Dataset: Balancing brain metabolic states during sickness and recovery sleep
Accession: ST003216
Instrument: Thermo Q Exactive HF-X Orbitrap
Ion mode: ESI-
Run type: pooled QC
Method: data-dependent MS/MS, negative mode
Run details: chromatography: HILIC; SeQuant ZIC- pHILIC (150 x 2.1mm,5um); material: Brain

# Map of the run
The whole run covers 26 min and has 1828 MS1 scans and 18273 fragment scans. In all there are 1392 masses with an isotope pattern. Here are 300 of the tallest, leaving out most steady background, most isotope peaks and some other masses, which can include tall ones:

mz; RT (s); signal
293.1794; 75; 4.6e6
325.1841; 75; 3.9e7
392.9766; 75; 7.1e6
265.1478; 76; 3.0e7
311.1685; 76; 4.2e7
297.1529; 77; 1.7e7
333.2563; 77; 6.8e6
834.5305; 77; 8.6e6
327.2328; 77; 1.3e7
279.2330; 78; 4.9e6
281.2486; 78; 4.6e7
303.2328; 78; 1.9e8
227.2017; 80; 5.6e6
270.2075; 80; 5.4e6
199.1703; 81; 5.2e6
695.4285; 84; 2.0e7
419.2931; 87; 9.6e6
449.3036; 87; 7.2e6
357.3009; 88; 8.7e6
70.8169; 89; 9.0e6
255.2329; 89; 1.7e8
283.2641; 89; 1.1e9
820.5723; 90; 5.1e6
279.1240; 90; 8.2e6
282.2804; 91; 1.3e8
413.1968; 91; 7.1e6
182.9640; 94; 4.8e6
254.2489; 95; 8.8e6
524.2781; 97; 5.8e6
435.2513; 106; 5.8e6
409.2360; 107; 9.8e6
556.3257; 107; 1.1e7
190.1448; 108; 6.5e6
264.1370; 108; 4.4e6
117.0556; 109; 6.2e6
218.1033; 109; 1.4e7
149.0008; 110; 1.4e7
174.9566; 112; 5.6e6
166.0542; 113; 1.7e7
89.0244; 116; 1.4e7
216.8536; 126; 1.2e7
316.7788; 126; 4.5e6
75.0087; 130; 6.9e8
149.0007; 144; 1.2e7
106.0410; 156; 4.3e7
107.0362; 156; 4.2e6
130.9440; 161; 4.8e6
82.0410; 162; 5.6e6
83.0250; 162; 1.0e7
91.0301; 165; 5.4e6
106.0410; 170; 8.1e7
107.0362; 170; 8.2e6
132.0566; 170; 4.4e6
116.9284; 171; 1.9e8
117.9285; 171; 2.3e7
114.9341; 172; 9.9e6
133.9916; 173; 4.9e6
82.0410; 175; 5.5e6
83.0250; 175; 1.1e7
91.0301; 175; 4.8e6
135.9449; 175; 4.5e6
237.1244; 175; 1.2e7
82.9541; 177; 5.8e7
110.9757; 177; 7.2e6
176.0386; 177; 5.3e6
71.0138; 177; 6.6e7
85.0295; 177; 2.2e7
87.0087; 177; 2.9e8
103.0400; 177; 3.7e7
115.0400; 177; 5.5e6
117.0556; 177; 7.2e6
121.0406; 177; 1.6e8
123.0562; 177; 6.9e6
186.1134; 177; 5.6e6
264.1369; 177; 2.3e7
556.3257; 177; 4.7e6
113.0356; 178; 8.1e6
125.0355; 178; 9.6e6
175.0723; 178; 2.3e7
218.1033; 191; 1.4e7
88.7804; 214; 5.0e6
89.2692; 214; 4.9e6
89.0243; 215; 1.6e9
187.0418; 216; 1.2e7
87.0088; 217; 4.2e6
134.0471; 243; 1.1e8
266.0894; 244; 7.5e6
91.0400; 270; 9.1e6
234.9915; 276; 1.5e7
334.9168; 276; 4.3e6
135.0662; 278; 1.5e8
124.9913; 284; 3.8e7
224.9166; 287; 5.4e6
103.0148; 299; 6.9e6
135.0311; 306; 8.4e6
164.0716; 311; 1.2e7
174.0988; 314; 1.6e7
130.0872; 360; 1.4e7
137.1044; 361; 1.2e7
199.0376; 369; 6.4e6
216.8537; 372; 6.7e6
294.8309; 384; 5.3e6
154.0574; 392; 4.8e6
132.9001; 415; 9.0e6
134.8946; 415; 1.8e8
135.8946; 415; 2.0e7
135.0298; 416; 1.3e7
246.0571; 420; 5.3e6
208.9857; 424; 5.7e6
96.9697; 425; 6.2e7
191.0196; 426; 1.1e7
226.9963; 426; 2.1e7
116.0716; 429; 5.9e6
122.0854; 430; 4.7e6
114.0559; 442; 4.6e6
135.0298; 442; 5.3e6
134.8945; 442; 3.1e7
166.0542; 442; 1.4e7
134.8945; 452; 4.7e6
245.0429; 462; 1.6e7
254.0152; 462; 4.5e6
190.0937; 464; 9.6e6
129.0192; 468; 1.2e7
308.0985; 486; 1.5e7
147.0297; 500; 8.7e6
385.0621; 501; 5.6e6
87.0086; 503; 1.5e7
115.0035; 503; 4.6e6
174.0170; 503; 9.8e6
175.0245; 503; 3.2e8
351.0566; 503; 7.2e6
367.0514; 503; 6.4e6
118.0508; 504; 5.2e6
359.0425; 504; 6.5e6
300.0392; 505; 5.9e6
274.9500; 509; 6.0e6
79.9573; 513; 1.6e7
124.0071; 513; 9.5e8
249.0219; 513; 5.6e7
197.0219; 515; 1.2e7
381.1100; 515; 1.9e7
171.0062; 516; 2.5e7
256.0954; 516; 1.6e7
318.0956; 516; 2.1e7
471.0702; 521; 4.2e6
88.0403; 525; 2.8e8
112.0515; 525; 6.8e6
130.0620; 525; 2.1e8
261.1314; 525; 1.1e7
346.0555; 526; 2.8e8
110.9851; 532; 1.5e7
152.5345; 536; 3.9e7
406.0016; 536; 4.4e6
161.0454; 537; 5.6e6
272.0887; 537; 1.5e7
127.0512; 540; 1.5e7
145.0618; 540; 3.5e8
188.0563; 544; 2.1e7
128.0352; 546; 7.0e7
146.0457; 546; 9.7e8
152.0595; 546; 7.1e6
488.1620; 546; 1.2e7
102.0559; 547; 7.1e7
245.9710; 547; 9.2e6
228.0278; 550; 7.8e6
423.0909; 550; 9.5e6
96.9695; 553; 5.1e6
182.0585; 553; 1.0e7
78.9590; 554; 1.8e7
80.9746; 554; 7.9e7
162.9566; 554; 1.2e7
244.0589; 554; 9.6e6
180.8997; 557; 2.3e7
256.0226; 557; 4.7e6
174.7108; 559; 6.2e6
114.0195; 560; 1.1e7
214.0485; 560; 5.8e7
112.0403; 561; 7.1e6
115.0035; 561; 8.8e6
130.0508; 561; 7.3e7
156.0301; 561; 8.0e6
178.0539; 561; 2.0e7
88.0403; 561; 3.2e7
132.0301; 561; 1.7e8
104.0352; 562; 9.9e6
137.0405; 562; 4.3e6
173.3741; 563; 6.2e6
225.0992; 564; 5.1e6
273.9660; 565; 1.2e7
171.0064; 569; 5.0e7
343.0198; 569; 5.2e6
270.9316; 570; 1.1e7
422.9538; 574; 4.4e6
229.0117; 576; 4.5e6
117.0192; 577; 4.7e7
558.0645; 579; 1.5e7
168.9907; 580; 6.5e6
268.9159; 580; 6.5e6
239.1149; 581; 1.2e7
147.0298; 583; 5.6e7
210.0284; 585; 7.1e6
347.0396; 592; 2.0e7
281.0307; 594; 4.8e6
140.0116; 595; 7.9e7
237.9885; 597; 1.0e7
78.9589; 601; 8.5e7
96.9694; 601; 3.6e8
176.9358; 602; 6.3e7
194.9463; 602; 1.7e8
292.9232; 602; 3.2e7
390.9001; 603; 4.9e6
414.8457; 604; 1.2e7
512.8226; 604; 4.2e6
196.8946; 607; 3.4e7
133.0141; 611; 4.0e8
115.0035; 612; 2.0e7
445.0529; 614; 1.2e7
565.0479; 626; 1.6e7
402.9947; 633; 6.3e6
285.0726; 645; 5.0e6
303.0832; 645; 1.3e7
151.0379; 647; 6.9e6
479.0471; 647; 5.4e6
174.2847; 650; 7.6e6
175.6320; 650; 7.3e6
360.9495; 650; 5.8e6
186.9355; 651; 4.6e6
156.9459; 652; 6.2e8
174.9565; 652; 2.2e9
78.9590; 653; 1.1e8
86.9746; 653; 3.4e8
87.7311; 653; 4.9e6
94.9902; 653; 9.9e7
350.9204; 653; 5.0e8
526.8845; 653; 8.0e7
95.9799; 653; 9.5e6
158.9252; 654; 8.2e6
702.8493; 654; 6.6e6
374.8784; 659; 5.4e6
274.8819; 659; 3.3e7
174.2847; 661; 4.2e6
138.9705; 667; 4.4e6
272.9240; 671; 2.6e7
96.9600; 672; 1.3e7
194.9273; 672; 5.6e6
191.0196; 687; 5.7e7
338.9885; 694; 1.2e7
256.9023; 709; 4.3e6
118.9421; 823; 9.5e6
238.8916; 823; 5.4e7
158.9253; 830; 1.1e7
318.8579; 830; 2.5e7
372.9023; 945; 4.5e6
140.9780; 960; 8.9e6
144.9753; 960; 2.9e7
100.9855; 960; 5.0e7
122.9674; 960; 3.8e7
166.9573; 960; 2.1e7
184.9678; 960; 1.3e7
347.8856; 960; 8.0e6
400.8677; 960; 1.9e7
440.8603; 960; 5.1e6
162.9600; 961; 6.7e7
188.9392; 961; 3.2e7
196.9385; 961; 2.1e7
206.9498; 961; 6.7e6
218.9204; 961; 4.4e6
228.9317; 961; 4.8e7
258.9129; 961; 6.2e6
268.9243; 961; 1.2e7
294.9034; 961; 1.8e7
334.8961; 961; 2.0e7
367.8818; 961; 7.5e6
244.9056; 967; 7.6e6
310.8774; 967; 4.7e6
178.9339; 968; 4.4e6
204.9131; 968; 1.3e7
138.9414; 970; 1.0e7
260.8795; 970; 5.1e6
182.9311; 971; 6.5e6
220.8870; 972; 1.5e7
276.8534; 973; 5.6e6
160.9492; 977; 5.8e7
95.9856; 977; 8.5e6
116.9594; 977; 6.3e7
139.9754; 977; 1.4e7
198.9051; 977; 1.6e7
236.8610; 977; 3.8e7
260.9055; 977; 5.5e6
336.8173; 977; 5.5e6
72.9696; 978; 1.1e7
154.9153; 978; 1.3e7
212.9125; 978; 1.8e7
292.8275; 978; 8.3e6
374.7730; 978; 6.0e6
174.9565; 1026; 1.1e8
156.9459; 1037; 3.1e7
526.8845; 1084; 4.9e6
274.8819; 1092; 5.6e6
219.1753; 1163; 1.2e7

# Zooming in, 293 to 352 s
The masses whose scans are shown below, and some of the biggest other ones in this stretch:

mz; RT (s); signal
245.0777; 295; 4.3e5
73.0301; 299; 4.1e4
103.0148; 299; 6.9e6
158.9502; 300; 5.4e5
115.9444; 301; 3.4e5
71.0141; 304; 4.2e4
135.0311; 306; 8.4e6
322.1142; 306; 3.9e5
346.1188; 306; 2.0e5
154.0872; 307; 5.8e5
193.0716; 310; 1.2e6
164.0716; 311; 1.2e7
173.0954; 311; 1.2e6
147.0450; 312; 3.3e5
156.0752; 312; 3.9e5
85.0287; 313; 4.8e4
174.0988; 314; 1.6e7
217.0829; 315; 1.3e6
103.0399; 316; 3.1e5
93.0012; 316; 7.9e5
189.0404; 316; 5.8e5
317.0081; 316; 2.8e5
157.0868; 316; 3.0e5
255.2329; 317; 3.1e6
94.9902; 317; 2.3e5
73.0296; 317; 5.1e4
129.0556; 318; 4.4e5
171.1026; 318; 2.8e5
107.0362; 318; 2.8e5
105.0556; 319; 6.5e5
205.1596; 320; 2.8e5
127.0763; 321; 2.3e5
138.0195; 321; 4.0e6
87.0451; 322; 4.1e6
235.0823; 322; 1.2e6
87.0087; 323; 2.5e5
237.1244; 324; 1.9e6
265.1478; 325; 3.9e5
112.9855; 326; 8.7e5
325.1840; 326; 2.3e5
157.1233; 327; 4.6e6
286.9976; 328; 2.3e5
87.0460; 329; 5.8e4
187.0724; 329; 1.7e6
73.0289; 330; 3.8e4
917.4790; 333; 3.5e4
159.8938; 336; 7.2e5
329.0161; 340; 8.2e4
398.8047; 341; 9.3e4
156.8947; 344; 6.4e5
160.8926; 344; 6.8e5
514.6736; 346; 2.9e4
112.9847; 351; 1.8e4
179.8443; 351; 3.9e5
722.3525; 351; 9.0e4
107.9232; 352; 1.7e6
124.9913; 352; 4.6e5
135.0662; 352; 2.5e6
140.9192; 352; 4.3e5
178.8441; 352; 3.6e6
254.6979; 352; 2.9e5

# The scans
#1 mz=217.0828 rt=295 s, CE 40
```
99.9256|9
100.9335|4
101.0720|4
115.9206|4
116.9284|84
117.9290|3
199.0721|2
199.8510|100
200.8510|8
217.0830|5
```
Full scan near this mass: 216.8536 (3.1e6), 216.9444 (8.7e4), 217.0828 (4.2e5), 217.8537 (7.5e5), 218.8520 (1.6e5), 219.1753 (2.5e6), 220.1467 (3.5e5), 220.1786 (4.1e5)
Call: Ion C8H13N2O5-, likely [M-H]- of C8H14N2O5; structure open. Much of the strong signal is not assigned to this ion. The spectrum may be mixed.

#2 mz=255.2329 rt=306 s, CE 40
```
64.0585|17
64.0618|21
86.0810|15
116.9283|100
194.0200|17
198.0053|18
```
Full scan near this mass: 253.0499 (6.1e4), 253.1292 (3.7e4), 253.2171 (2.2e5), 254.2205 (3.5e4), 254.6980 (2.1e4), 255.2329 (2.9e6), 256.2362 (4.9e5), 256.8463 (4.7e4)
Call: Ion C16H31O2-, likely [M-H]- of C16H32O2; structure open. Much of the strong signal is not assigned to this ion.

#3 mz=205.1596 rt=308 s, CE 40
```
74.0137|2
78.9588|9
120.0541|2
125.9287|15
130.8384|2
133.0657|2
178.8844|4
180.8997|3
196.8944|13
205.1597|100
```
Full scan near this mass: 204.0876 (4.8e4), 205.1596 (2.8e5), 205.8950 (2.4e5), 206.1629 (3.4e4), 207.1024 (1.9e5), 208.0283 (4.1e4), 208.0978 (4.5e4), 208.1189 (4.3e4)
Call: Tentative composition C14H21O-. The call may need more than this one scan.

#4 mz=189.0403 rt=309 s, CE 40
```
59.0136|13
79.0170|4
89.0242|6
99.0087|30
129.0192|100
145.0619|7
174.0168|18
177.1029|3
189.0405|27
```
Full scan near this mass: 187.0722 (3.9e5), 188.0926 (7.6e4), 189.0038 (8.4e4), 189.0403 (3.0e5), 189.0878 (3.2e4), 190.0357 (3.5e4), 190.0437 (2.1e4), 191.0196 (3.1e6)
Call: Composition C7H9O6-; not identified further.
Peaks:
59.0136: C2H3O2-
89.0242: C3H5O3-
99.0087: C4H3O3- loss of C3H6O3
129.0192: C5H5O4- loss of C2H4O2
174.0168: C6H6O6-•
189.0405: precursor

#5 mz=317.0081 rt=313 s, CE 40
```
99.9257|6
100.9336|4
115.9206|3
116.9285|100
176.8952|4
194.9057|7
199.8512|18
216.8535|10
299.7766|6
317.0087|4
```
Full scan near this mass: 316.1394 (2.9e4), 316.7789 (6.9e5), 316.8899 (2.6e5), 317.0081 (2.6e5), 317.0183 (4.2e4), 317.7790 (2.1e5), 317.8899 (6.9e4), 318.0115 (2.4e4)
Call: Reads as inorganic or metal-containing ion. The spectrum may be mixed.

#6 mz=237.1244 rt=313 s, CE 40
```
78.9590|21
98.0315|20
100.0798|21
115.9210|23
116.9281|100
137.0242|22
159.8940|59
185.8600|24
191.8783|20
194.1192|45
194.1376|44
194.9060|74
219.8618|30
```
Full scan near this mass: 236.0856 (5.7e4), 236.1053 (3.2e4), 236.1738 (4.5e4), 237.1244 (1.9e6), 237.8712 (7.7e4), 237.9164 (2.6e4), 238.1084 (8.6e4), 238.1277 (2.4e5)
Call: Ion C12H17N2O3-, likely [M-H]- of C12H18N2O3; structure open. Much of the strong signal is not assigned to this ion.

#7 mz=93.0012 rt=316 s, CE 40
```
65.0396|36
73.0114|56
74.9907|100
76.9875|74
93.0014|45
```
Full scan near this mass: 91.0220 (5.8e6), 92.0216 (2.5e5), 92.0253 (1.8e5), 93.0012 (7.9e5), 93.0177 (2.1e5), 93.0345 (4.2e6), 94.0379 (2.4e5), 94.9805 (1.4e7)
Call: Tentative composition C2H5O2S-. Another ion of the same compound would help confirm this. The spectrum may be mixed.

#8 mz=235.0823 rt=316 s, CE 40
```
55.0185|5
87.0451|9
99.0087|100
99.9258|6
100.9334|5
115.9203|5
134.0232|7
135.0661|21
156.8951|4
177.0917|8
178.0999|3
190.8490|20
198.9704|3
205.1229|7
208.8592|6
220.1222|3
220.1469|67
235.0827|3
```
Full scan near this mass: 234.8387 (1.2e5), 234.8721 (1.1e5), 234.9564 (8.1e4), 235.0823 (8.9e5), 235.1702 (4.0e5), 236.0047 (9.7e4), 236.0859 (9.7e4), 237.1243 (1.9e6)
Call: Composition C9H15O7-; not identified further.
Peaks:
55.0185: C3H3O-
87.0451: C4H7O2-
99.0087: C4H3O3-
135.0661: C5H11O4-
235.0827: precursor

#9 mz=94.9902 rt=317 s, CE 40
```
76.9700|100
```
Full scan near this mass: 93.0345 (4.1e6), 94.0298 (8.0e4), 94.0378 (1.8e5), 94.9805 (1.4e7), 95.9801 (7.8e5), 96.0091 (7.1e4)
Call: Tentative composition CH4O3P-. Much of the strong signal is not assigned to this ion. The spectrum may be mixed.

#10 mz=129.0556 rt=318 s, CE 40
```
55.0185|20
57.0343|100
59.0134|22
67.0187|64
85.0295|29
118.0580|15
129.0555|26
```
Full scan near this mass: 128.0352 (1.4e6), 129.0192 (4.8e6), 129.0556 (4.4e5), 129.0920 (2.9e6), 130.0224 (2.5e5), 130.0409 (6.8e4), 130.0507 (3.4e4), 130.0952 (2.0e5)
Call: Composition C6H9O3-; not identified further.
Peaks:
55.0185: C3H3O- loss of C3H6O2
57.0343: C3H5O- loss of C3H4O2
59.0134: C2H3O2- loss of C4H6O
67.0187: C4H3O- loss of C2H6O2
85.0295: C4H5O2- loss of C2H4O
129.0555: precursor

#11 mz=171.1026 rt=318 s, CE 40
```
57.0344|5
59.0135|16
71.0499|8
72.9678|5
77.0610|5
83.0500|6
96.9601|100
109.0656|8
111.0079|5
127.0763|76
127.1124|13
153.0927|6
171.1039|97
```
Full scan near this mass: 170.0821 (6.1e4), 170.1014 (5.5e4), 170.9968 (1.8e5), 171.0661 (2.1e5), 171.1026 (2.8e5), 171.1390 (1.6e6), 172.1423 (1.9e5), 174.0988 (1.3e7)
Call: Tentative composition C9H15O3-. The spectrum may be mixed.
Peaks:
57.0344: C3H5O-
59.0135: C2H3O2-
71.0499: C4H7O-
77.0610: C3H9O2- loss of C6H6O
83.0500: C5H7O- loss of C4H8O2
109.0656: C7H9O- loss of C2H6O2
127.0763: C7H11O2- loss of C2H4O
127.1124: C8H15O- loss of CO2
153.0927: C9H13O2- loss of H2O
171.1039: precursor

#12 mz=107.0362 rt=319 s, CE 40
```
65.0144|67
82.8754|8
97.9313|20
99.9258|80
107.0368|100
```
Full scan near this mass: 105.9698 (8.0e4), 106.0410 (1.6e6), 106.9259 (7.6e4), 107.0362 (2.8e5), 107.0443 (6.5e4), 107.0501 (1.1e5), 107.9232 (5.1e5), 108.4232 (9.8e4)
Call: Tentative composition C4H3N4-. The spectrum may be mixed.

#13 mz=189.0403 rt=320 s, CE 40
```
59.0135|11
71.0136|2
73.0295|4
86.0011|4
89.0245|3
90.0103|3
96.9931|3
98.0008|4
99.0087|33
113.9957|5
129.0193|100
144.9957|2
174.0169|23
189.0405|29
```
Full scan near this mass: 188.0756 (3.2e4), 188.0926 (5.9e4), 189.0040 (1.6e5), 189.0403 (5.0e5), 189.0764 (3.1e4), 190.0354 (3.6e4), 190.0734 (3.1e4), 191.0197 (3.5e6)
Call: Composition C7H9O6-; not identified further.
Peaks:
59.0135: C2H3O2-
73.0295: C3H5O2-
99.0087: C4H3O3- loss of C3H6O3
129.0193: C5H5O4- loss of C2H4O2
174.0169: C6H6O6-•
189.0405: precursor

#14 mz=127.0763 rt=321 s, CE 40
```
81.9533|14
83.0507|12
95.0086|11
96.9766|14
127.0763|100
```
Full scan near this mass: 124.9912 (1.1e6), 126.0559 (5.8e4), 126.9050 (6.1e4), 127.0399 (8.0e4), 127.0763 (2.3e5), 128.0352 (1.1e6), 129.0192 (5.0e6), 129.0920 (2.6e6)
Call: Ion C7H11O2-, likely [M-H]- of C7H12O2; structure open.

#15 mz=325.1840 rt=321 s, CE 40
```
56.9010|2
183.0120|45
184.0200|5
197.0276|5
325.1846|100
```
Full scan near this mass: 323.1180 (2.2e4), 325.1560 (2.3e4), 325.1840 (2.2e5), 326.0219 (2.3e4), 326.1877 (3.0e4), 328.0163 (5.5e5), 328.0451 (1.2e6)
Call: Ion C18H29O3S-, likely [M-H]- of C18H30O3S; structure open. Likely class: Benzene and substituted derivatives.
Peaks:
183.0120: C8H7O3S-
184.0200: C8H8O3S-•
197.0276: C9H9O3S-
325.1846: precursor
Chance of each structure for C18H30O3S [M-H]-:
4-dodecan-3-ylbenzenesulfonic acid, CCCCCCCCCC(CC)c1ccc(S(=O)(=O)O)cc1, p=9%
4-dodecan-6-ylbenzenesulfonic acid, CCCCCCC(CCCCC)c1ccc(S(=O)(=O)O)cc1, p=9%
4-dodecan-2-ylbenzenesulfonic acid, CCCCCCCCCCC(C)c1ccc(S(=O)(=O)O)cc1, p=6%
Dodecylbenzenesulfonic acid, CCCCCCCCCCCCc1ccc(S(=O)(=O)O)cc1, p=5%
other, p=71%

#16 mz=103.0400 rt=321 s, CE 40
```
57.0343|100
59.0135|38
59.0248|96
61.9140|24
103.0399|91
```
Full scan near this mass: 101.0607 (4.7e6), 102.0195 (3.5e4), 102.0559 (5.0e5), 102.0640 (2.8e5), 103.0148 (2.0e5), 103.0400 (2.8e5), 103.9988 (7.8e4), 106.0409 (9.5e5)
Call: Composition C4H7O3-; not identified further.
Peaks:
57.0343: C3H5O- loss of CH2O2
59.0135: C2H3O2- loss of C2H4O
103.0399: precursor

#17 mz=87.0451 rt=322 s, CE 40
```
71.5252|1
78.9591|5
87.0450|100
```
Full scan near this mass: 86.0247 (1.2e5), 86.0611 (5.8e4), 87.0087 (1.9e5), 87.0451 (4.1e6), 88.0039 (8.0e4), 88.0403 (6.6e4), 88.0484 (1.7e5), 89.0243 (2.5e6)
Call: Composition C4H7O2-; not identified further. Another ion of the same compound would help confirm this.

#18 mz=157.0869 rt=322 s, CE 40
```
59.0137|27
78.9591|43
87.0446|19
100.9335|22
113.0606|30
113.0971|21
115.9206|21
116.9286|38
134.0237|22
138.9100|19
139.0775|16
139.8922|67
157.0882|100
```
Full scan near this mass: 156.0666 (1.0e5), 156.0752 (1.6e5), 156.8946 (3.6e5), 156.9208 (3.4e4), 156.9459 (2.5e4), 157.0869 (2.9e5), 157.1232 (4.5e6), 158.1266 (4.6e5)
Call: Ion C8H13O3-, likely [M-H]- of C8H14O3; structure open. The spectrum may be mixed.

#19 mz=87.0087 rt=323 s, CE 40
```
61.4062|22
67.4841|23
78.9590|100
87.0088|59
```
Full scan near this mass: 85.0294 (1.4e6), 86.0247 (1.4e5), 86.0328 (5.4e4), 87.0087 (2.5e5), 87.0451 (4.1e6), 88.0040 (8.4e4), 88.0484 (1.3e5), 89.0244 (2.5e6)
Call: Tentative composition C3H3O3-. This scan alone may not settle the call. The spectrum may be mixed.

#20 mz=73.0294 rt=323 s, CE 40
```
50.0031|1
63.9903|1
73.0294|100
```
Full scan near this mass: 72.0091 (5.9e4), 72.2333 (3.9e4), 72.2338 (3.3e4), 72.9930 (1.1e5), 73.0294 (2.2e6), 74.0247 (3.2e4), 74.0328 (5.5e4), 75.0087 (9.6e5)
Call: Tentative composition C3H5O2-. May be an in-source fragment.

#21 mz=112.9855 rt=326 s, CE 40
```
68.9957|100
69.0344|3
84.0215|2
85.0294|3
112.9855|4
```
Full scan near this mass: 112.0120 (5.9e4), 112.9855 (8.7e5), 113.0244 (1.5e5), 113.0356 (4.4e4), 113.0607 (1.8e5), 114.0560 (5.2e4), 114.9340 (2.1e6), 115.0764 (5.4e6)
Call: Tentatively Trifluoroacetic acid, O=C(O)C(F)(F)F or a related isomer (C2HF3O2, [M-H]-). Likely class: Carboxylic acids and derivatives.
Peaks:
68.9957: CF3- loss of CO2
112.9855: precursor
Chance of each structure for C2HF3O2 [M-H]-:
Trifluoroacetic acid, O=C(O)C(F)(F)F, p=49%
other, p=51%

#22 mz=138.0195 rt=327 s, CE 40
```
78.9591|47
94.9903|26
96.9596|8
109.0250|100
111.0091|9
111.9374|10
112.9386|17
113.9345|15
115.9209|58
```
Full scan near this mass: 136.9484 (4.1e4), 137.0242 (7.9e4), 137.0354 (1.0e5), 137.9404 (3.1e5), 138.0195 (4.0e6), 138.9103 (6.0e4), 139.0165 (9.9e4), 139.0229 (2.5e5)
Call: Tentative composition C6H4NO3-. The call may need more than this one scan. Much of the strong signal is not assigned to this ion.

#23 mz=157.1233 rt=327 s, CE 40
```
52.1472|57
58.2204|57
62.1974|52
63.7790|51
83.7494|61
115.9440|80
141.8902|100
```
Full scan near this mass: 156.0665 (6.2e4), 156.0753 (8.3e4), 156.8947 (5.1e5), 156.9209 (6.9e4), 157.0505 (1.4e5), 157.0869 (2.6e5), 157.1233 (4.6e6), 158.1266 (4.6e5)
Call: Composition C9H17O2-; not identified further. This scan alone may not settle the call. Much of the strong signal is not assigned to this ion.

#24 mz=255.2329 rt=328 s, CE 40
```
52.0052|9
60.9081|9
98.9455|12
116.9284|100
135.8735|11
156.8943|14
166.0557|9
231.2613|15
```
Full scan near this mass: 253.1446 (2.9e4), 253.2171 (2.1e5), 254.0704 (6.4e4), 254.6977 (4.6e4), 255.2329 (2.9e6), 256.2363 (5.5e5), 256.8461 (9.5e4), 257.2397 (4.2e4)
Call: Ion C16H31O2-, likely [M-H]- of C16H32O2; structure open. Much of the strong signal is not assigned to this ion.

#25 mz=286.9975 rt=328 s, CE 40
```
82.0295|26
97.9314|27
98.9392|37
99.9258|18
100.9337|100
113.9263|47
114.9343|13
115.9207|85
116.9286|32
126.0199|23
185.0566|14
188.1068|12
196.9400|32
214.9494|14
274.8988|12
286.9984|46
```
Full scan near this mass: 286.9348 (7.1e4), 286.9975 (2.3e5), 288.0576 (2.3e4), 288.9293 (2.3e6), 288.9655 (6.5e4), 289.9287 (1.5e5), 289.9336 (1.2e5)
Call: Unassigned.

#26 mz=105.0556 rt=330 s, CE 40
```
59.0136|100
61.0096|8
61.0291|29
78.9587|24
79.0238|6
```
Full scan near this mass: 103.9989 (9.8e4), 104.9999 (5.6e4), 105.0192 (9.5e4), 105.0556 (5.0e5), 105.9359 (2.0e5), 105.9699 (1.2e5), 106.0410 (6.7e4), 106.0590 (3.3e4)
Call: Tentatively Diethylene glycol, OCCOCCO or a related isomer (C4H10O3, [M-H]-). Likely class: Organooxygen compounds.
Peaks:
59.0136: C2H3O2- loss of C2H6O
61.0291: C2H5O2- loss of C2H4O
Chance of each structure for C4H10O3 [M-H]-:
Diethylene glycol, OCCOCCO, p=49%
other, p=51%

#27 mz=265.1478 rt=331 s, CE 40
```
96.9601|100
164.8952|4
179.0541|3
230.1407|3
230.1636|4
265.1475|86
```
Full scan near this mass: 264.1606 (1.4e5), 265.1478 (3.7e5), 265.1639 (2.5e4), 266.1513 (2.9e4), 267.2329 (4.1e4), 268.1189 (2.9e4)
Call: Tentatively Dodecyl sulfate, CCCCCCCCCCCCOS(=O)(=O)O or a related isomer (C12H26O4S, [M-H]-). Likely class: Organic sulfuric acids and derivatives.
Peaks:
96.9601: HO4S-
265.1475: precursor

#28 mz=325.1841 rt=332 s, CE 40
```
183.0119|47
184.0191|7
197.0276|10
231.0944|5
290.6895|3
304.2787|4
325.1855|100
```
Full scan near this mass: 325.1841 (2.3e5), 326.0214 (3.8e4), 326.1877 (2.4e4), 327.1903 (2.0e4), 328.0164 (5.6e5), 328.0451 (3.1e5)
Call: Tentatively 4-dodecan-6-ylbenzenesulfonic acid, CCCCCCC(CCCCC)c1ccc(S(=O)(=O)O)cc1 or a related isomer (C18H30O3S, [M-H]-).
Peaks:
183.0119: C8H7O3S-
184.0191: C8H8O3S-•
197.0276: C9H9O3S-
325.1855: precursor

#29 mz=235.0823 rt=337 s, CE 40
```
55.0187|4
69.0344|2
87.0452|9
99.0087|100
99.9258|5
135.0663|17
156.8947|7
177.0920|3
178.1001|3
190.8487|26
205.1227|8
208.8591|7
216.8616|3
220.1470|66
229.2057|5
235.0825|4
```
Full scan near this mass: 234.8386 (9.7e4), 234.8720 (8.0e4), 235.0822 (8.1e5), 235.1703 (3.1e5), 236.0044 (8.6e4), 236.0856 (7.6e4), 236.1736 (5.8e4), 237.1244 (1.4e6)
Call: Ion C9H15O7-, likely [M-H]- of C9H16O7; structure open.
Peaks:
55.0187: C3H3O-
87.0452: C4H7O2-
99.0087: C4H3O3-
135.0663: C5H11O4-
235.0825: precursor
Chance of each structure for C9H16O7 [M-H]-:
O=C(O)CCC(=O)OCC(CO)(CO)CO, p=43%
other, p=57%

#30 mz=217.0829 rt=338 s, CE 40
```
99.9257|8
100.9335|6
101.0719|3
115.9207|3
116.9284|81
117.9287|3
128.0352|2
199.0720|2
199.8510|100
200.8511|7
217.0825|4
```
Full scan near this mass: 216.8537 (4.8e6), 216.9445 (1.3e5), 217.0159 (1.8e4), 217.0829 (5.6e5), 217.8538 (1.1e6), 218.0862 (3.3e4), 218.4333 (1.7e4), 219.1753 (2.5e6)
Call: Ion C8H13N2O5-, likely [M-H]- of C8H14N2O5; structure open. Much of the strong signal is not assigned to this ion. The spectrum may be mixed.

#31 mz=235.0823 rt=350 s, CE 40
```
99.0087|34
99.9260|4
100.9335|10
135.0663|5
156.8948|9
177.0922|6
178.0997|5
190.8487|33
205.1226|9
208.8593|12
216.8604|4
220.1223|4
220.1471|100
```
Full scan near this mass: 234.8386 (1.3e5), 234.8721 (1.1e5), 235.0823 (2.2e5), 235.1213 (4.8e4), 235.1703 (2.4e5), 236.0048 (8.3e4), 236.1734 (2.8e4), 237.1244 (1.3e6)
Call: Composition C9H15O7-; not identified further. Much of the strong signal is not assigned to this ion. The spectrum may be mixed.

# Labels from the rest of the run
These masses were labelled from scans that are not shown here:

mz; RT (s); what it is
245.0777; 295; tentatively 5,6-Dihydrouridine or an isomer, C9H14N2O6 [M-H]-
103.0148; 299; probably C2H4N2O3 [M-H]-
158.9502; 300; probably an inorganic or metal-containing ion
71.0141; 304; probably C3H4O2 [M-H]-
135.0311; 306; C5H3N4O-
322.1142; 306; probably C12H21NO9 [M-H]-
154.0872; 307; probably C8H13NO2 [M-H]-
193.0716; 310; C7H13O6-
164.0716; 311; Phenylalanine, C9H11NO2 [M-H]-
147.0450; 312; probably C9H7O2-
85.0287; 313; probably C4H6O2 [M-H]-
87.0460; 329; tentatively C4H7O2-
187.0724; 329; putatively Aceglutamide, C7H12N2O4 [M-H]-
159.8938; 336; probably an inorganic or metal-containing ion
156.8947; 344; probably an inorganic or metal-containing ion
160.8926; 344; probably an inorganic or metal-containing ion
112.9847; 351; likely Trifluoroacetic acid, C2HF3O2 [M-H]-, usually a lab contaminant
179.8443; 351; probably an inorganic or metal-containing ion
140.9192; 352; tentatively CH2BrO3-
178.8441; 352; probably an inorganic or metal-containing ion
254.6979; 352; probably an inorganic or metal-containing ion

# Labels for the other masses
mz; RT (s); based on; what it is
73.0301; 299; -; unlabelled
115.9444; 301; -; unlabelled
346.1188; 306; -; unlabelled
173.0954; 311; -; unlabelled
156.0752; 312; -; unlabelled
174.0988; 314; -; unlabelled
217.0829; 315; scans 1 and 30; probably C8H14N2O5 [M-H]- (the spectrum may be mixed)
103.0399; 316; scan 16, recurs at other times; C4H7O3- (perhaps background, or a peak's tail)
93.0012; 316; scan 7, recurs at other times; tentatively C2H5O2S- (the spectrum may be mixed) (perhaps background, or a peak's tail)
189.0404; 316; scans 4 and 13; C7H9O6-
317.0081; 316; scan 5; probably an inorganic or metal-containing ion
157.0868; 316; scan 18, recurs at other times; probably C8H14O3 [M-H]- (the spectrum may be mixed) (perhaps background, or a peak's tail)
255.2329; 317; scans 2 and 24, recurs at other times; probably C16H32O2 [M-H]- (the spectrum may be mixed) (perhaps background, or a peak's tail)
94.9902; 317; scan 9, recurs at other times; tentatively CH4O3P- (the spectrum may be mixed) (perhaps background, or a peak's tail)
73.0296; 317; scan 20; tentatively C3H5O2-
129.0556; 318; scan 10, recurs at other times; C6H9O3- (perhaps background, or a peak's tail)
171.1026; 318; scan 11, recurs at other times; tentatively C9H15O3- (the spectrum may be mixed) (perhaps background, or a peak's tail)
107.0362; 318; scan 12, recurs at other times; tentatively C4H3N4- (the spectrum may be mixed) (perhaps background, or a peak's tail)
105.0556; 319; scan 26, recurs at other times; tentatively Diethylene glycol or an isomer, C4H10O3 [M-H]-, usually a lab contaminant (perhaps background, or a peak's tail)
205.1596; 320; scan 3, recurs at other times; tentatively C14H21O- (perhaps background, or a peak's tail)
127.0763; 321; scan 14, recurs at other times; probably C7H12O2 [M-H]- (perhaps background, or a peak's tail)
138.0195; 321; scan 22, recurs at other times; tentatively C6H4NO3- (the spectrum may be mixed) (perhaps background, or a peak's tail)
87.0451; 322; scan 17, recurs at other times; probably C4H7O2- (perhaps background, or a peak's tail)
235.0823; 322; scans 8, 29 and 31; probably C9H16O7 [M-H]-
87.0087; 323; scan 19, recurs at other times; tentatively C3H3O3- (the spectrum may be mixed) (perhaps background, or a peak's tail)
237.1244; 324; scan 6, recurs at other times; probably C12H18N2O3 [M-H]- (the spectrum may be mixed) (perhaps background, or a peak's tail)
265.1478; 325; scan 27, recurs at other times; tentatively Dodecyl sulfate or an isomer, C12H26O4S [M-H]-, usually a lab contaminant (perhaps background, or a peak's tail)
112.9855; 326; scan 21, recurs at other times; tentatively Trifluoroacetic acid or an isomer, C2HF3O2 [M-H]-, usually a lab contaminant (perhaps background, or a peak's tail)
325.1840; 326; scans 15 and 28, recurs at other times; tentatively 4-dodecan-6-ylbenzenesulfonic acid or an isomer, C18H30O3S [M-H]-, usually a lab contaminant (perhaps background, or a peak's tail)
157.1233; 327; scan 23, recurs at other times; probably C9H17O2- (the spectrum may be mixed) (perhaps background, or a peak's tail)
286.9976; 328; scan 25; unlabelled
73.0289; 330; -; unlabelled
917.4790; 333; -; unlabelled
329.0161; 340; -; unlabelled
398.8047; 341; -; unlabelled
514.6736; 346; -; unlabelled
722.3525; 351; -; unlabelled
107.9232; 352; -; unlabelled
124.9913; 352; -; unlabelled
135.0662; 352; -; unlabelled